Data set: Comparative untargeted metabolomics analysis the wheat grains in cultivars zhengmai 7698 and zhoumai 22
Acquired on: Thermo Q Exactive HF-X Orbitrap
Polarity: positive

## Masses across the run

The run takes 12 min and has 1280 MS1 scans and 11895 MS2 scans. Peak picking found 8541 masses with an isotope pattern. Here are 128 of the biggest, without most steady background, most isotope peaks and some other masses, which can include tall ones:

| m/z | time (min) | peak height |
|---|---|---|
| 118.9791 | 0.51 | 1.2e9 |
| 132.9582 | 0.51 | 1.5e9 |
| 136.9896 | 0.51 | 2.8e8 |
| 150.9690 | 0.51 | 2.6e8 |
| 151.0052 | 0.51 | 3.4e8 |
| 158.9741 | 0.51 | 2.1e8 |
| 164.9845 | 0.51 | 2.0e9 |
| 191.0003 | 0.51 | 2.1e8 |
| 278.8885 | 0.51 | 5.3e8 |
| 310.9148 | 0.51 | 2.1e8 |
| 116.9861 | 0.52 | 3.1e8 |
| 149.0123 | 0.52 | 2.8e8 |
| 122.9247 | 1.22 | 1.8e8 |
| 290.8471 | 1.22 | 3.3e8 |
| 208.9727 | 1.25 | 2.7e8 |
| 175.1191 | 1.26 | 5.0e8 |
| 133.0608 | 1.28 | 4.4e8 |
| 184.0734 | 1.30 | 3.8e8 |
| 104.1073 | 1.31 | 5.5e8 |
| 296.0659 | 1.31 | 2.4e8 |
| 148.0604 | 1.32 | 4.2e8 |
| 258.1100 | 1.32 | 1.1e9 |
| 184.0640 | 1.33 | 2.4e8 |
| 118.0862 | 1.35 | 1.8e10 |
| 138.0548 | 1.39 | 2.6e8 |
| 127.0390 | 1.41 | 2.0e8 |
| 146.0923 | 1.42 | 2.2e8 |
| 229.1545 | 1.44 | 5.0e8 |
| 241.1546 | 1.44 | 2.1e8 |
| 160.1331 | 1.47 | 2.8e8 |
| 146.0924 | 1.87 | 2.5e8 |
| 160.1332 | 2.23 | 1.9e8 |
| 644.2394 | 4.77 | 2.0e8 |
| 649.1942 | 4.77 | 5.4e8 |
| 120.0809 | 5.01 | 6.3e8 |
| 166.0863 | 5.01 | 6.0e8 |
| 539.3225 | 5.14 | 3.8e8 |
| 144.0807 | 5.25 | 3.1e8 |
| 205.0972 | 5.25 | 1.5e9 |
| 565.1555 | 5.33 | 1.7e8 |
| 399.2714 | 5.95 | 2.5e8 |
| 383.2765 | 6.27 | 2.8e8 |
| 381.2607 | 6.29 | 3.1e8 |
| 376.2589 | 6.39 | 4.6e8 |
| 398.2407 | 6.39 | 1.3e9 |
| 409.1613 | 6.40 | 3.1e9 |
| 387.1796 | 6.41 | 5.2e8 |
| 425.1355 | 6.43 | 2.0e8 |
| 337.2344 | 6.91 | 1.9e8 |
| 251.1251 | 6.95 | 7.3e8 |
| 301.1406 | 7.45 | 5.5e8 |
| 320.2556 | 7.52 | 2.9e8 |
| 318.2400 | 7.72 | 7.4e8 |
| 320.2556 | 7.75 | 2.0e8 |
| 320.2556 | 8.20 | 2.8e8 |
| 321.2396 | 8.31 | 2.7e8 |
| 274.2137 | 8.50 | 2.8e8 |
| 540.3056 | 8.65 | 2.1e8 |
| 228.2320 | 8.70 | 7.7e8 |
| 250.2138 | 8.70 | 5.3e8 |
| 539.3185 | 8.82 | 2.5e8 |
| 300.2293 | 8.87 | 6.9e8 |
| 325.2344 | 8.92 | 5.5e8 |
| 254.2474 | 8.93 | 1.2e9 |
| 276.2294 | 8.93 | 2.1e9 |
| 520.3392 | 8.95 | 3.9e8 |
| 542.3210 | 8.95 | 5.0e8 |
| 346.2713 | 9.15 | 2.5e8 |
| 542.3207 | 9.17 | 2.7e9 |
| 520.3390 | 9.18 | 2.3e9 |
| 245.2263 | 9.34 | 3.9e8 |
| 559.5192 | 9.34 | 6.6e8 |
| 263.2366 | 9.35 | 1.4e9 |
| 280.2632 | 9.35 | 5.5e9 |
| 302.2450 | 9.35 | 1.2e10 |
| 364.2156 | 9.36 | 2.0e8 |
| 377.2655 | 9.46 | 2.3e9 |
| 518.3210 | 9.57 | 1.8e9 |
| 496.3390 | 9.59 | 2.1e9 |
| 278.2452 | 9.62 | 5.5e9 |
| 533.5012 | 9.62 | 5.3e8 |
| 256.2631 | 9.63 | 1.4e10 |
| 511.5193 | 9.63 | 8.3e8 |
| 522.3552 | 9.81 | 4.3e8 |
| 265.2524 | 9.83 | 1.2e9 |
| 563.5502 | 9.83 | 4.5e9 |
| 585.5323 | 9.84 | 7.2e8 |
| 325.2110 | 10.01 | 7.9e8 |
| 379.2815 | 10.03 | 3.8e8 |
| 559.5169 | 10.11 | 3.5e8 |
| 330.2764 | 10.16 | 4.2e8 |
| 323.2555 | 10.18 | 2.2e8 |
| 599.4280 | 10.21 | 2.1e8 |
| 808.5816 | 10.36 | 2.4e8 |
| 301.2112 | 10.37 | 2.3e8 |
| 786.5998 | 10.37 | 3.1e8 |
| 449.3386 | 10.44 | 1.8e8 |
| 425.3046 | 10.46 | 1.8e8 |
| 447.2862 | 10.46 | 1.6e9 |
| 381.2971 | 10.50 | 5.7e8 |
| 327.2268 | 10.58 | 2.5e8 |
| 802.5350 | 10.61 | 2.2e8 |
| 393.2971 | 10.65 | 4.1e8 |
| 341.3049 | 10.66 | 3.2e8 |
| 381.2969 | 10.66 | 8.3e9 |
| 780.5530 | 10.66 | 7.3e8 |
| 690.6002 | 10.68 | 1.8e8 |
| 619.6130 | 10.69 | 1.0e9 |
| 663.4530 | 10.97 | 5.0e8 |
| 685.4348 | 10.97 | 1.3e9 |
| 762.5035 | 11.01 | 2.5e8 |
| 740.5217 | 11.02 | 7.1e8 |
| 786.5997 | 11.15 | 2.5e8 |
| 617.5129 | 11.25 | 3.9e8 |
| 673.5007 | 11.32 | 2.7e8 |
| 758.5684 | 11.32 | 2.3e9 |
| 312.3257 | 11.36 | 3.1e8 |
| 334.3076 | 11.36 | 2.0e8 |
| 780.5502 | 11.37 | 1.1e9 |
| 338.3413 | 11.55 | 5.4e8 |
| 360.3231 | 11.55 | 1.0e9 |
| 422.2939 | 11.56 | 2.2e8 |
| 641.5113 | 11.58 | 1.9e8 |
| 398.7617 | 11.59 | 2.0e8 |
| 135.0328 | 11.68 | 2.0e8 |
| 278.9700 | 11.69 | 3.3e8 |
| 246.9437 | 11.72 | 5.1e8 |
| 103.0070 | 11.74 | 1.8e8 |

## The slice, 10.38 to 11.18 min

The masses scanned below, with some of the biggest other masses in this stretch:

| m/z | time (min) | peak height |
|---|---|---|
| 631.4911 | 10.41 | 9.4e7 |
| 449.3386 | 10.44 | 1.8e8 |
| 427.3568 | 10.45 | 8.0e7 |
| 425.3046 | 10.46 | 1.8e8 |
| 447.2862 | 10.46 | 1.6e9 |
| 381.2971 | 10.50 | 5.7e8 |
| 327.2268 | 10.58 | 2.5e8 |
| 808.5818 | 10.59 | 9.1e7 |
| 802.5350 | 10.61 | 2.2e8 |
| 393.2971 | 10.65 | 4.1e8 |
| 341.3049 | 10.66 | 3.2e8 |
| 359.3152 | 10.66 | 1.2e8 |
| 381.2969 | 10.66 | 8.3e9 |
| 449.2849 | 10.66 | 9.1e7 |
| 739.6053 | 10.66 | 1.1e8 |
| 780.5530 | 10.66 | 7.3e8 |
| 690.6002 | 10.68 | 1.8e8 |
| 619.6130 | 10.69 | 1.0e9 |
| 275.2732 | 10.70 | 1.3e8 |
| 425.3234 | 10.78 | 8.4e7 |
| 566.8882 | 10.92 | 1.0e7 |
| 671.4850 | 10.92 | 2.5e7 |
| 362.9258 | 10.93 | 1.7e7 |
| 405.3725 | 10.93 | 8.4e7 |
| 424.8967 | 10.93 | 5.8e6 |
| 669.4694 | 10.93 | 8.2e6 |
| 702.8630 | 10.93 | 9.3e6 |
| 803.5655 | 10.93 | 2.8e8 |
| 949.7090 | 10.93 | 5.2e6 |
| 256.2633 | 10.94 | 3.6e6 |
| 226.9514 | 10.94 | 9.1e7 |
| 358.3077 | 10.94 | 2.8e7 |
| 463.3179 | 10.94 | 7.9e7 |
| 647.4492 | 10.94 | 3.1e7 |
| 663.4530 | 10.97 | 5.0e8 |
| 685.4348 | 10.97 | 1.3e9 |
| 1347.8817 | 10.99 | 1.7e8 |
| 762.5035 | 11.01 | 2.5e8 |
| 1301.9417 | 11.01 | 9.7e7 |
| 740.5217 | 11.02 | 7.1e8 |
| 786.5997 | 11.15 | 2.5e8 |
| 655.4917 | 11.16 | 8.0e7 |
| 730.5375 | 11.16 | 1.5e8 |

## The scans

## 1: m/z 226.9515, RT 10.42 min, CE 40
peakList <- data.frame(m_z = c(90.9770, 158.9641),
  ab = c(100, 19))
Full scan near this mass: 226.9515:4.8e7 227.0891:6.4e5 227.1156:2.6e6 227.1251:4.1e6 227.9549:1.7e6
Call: Likely salt cluster ion. (p = 0.97)

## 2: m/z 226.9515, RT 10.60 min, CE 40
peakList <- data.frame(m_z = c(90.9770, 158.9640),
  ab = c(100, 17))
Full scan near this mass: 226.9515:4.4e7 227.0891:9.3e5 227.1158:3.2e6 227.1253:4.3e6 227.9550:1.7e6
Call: Likely salt cluster ion. (p = 0.97)

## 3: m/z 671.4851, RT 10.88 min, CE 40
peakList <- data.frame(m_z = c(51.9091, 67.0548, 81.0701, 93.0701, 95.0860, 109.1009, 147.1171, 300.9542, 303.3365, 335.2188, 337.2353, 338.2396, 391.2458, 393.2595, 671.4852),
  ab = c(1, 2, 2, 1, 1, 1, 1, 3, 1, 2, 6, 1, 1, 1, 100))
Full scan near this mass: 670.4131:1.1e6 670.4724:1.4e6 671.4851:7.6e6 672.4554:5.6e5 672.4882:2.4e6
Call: Ion formula probably C39H68NaO7+. (p = 0.62).
Fragment ions:
  67.0548 = C5H7+
  81.0701 = C6H9+
  93.0701 = C7H9+
  95.0860 = C7H11+
  109.1009 = C8H13+
  147.1171 = C11H15+
  335.2188 = C18H32NaO4+
  337.2353 = C18H34NaO4+
  391.2458 = C21H36NaO5+
  671.4852 = precursor

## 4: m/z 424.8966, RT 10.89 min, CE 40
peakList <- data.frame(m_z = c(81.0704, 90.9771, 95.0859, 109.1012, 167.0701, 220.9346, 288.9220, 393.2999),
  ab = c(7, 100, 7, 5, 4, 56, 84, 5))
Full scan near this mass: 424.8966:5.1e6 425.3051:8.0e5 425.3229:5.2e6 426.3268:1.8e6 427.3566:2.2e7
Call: Small ions: 95.0859 C7H11+, 81.0704 C6H9+. The spectrum may be mixed.

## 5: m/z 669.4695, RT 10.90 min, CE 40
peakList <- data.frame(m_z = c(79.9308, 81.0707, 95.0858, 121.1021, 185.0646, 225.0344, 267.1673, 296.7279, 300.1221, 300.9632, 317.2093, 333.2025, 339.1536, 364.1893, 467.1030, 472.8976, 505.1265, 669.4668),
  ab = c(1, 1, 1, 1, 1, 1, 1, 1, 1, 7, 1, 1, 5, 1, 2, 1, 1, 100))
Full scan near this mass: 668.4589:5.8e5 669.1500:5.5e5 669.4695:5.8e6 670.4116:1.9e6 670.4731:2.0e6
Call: Small ions: 121.1021 C9H13+, 95.0858 C7H11+, 81.0707 C6H9+.

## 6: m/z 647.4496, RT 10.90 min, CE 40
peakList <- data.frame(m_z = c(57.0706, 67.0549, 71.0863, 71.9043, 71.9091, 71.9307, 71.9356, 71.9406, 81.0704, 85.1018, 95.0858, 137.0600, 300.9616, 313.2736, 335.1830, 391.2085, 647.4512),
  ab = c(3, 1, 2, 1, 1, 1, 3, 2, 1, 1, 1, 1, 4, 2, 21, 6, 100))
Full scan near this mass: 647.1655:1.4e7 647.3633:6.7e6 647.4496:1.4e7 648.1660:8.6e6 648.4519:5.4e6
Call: Likely formula C36H64O8 ([M+Na]+, ion C36H64NaO8+). (p = 0.72) The spectrum may be mixed.
Fragment ions:
  57.0706 = C4H9+
  67.0549 = C5H7+
  71.0863 = C5H11+
  81.0704 = C6H9+
  85.1018 = C6H13+
  95.0858 = C7H11+
  137.0600 = C8H9O2+
  313.2736 = C19H37O3+
  335.1830 = C17H28NaO5+
  391.2085 = C20H32NaO6+
  647.4512 = precursor

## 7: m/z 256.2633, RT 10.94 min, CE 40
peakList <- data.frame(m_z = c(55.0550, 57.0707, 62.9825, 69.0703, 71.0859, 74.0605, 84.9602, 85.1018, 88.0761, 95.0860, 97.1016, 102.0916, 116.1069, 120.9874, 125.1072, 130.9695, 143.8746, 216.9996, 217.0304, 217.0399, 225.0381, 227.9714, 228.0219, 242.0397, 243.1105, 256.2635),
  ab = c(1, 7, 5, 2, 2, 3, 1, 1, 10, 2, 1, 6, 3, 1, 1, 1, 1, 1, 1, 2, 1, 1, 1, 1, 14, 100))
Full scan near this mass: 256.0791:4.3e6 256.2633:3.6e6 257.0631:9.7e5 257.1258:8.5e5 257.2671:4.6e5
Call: Ion formula C16H34NO+; adduct and structure open. (p = 0.99) The spectrum may be mixed.
Fragment ions:
  55.0550 = C4H7+
  57.0707 = C4H9+
  69.0703 = C5H9+
  71.0859 = C5H11+
  74.0605 = C3H8NO+
  85.1018 = C6H13+
  88.0761 = C4H10NO+
  95.0860 = C7H11+
  97.1016 = C7H13+
  102.0916 = C5H12NO+
  116.1069 = C6H14NO+
  256.2635 = precursor

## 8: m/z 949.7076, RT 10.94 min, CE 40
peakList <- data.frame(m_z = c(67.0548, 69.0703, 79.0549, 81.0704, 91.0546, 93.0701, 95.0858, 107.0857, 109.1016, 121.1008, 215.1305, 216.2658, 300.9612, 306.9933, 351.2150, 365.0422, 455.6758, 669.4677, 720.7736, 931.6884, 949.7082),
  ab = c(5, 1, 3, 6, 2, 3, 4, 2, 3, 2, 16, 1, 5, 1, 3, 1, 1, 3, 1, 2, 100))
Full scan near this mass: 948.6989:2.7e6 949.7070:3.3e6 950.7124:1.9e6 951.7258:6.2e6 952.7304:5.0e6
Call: Small ions: 121.1008 C9H13+, 109.1016 C8H13+, 107.0857 C8H11+, 95.0858 C7H11+, 93.0701 C7H9+, 91.0546 C7H7+, 81.0704 C6H9+, 79.0549 C6H7+, 69.0703 C5H9+, 67.0548 C5H7+.

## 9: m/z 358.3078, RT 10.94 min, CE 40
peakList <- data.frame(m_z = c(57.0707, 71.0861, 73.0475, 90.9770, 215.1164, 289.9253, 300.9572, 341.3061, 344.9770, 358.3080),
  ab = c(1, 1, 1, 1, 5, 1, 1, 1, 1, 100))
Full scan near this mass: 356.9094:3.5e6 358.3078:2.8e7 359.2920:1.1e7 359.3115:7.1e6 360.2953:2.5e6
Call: Ion formula C22H41NNaO+; adduct and structure open. Another ion of the same compound would help confirm this.

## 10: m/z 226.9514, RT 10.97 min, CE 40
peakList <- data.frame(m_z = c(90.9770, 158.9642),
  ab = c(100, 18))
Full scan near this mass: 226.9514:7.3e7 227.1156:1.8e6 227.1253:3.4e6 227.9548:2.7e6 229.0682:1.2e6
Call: Likely salt cluster ion. (p = 0.97)

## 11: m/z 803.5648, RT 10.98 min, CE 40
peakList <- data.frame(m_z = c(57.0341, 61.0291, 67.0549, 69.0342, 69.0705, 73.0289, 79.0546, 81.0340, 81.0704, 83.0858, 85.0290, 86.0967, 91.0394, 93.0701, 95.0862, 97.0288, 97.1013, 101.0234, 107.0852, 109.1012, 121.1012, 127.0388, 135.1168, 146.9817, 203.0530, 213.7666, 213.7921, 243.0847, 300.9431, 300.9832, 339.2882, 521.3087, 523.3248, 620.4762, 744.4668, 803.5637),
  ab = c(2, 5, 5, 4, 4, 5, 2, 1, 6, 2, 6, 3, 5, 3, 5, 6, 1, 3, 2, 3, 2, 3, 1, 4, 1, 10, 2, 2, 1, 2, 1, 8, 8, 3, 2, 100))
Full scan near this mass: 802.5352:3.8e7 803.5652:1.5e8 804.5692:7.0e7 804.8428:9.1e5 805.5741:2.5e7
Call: Small ions: 135.1168 C10H15+, 121.1012 C9H13+, 109.1012 C8H13+, 107.0852 C8H11+, 101.0234 C4H5O3+, 97.1013 C7H13+, 97.0288 C5H5O2+, 95.0862 C7H11+, 93.0701 C7H9+, 91.0394 C3H7O3+, 86.0967 C5H12N+, 85.0290 C4H5O2+, 83.0858 C6H11+, 81.0704 C6H9+, 81.0340 C5H5O+, 79.0546 C6H7+, 73.0289 C3H5O2+, 69.0705 C5H9+, 69.0342 C4H5O+, 67.0549 C5H7+, 61.0291 C2H5O2+, 57.0341 C3H5O+.

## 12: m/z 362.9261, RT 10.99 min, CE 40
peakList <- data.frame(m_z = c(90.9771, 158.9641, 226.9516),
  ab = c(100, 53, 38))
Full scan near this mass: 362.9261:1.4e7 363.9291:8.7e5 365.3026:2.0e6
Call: Likely salt cluster ion. (p = 0.94)

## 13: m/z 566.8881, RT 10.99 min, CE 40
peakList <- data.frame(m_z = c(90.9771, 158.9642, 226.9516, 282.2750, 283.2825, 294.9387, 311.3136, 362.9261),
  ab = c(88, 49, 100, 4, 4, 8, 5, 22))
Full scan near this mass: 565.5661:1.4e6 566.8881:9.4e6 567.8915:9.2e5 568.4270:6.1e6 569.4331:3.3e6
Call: Likely salt cluster ion. (p = 0.80)

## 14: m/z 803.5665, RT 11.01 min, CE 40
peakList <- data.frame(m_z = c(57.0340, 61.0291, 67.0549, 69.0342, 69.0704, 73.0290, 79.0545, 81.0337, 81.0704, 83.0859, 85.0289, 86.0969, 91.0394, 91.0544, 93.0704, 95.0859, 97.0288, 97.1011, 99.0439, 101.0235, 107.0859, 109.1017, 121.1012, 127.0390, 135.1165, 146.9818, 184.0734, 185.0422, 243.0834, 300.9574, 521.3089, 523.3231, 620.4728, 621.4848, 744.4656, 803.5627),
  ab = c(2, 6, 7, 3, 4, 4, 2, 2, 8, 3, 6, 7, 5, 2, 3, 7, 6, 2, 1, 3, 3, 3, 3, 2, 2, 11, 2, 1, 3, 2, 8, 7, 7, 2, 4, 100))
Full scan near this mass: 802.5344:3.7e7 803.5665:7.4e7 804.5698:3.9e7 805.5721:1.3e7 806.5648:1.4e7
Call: Small ions: 135.1165 C10H15+, 121.1012 C9H13+, 109.1017 C8H13+, 107.0859 C8H11+, 101.0235 C4H5O3+, 97.1011 C7H13+, 97.0288 C5H5O2+, 95.0859 C7H11+, 93.0704 C7H9+, 91.0544 C7H7+, 91.0394 C3H7O3+, 86.0969 C5H12N+, 85.0289 C4H5O2+, 83.0859 C6H11+, 81.0704 C6H9+, 81.0337 C5H5O+, 79.0545 C6H7+, 73.0290 C3H5O2+, 69.0704 C5H9+, 69.0342 C4H5O+, 67.0549 C5H7+, 61.0291 C2H5O2+, 57.0340 C3H5O+.

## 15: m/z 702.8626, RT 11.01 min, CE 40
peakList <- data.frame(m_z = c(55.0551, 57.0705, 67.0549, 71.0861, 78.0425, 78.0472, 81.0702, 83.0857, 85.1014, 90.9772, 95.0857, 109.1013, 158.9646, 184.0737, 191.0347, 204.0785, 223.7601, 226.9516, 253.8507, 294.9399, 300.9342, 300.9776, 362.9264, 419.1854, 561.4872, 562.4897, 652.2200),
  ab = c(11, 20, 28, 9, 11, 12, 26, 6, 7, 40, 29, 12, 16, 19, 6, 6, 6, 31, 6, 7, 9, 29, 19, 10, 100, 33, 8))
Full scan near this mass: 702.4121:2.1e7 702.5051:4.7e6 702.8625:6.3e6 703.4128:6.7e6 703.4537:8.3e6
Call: Likely salt cluster ion. This scan alone may not settle the call. (p = 0.72) The spectrum may be mixed.

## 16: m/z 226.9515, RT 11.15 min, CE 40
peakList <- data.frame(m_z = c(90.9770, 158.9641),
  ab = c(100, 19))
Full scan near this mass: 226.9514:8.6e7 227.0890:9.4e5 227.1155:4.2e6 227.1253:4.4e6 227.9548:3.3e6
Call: Likely salt cluster ion. (p = 0.97)

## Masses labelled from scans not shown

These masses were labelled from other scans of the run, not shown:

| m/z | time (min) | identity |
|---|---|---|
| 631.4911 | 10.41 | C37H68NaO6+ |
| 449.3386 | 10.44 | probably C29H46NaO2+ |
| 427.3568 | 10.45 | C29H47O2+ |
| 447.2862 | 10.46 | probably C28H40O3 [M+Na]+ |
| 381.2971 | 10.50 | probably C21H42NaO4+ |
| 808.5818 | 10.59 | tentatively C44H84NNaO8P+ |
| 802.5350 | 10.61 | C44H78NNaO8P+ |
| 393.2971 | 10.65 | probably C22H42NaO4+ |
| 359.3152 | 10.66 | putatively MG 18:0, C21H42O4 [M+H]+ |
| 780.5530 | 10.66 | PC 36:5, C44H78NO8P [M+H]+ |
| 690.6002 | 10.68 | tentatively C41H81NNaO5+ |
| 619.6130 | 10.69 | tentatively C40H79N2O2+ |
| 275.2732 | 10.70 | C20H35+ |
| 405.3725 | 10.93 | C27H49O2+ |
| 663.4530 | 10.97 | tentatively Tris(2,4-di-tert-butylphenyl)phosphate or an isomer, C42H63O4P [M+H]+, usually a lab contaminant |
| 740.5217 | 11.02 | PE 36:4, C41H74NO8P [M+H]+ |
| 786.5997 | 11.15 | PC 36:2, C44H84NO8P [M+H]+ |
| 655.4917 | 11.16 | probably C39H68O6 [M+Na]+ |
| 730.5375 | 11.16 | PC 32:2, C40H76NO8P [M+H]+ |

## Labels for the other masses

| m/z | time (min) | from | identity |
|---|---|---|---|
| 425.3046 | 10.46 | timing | probably [M+H]+ of the molecule that gives 447.2862 (C28H40O3) |
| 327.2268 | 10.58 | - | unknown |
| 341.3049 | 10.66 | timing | probably [M+H-H2O]+ of the molecule that gives 359.3152 (putatively MG 18:0) |
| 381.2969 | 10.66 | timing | probably [M+Na]+ of the molecule that gives 359.3152 (putatively MG 18:0) |
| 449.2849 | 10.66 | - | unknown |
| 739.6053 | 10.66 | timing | probably [2M+Na]+ of the molecule that gives 359.3152 (putatively MG 18:0) |
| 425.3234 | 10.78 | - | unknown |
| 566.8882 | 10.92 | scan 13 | probably a salt cluster ion |
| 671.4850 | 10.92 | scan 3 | tentatively C39H68NaO7+ |
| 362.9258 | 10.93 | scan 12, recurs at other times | probably a salt cluster ion (perhaps background, or a peak's tail) |
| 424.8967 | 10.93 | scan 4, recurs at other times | unknown (perhaps background, or a peak's tail) |
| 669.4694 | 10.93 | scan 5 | unknown |
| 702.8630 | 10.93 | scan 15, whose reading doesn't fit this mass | unknown |
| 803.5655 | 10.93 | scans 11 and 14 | unknown |
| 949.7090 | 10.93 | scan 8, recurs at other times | unknown (perhaps background, or a peak's tail) |
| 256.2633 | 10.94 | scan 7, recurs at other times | C16H34NO+ (the spectrum may be mixed) (perhaps background, or a peak's tail) |
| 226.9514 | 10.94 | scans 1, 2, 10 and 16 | probably a salt cluster ion |
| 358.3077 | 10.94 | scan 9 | probably C22H41NNaO+ |
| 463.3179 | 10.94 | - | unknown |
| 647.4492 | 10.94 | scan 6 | probably C36H64O8 [M+Na]+ (the spectrum may be mixed) |
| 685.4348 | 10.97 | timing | probably [M+Na]+ of the molecule that gives 663.4530 (tentatively Tris(2,4-di-tert-butylphenyl)phosphate or an isomer), usually a lab contaminant |
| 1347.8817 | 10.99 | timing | probably [2M+Na]+ of the molecule that gives 663.4530 (tentatively Tris(2,4-di-tert-butylphenyl)phosphate or an isomer), usually a lab contaminant |
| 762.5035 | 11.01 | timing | probably [M+Na]+ of the molecule that gives 740.5217 (PE 36:4) |
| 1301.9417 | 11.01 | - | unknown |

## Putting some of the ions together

- At 10.46 min, 2 masses probably come from one molecule, C28H40O3: 447.2862 [M+Na]+ and 425.3046 [M+H]+.
- At 10.66 min, 4 masses probably come from one molecule, putatively MG 18:0 (C21H42O4): 359.3152 [M+H]+, 381.2969 [M+Na]+, 341.3049 [M+H-H2O]+ and 739.6053 [2M+Na]+.
- At 10.97 min, 3 masses probably come from one molecule, tentatively Tris(2,4-di-tert-butylphenyl)phosphate or an isomer (C42H63O4P), usually a lab contaminant: 663.4530 [M+H]+, 685.4348 [M+Na]+ and 1347.8817 [2M+Na]+.
- At 11.02 min, 2 masses probably come from one molecule, PE 36:4 (C41H74NO8P): 740.5217 [M+H]+ and 762.5035 [M+Na]+.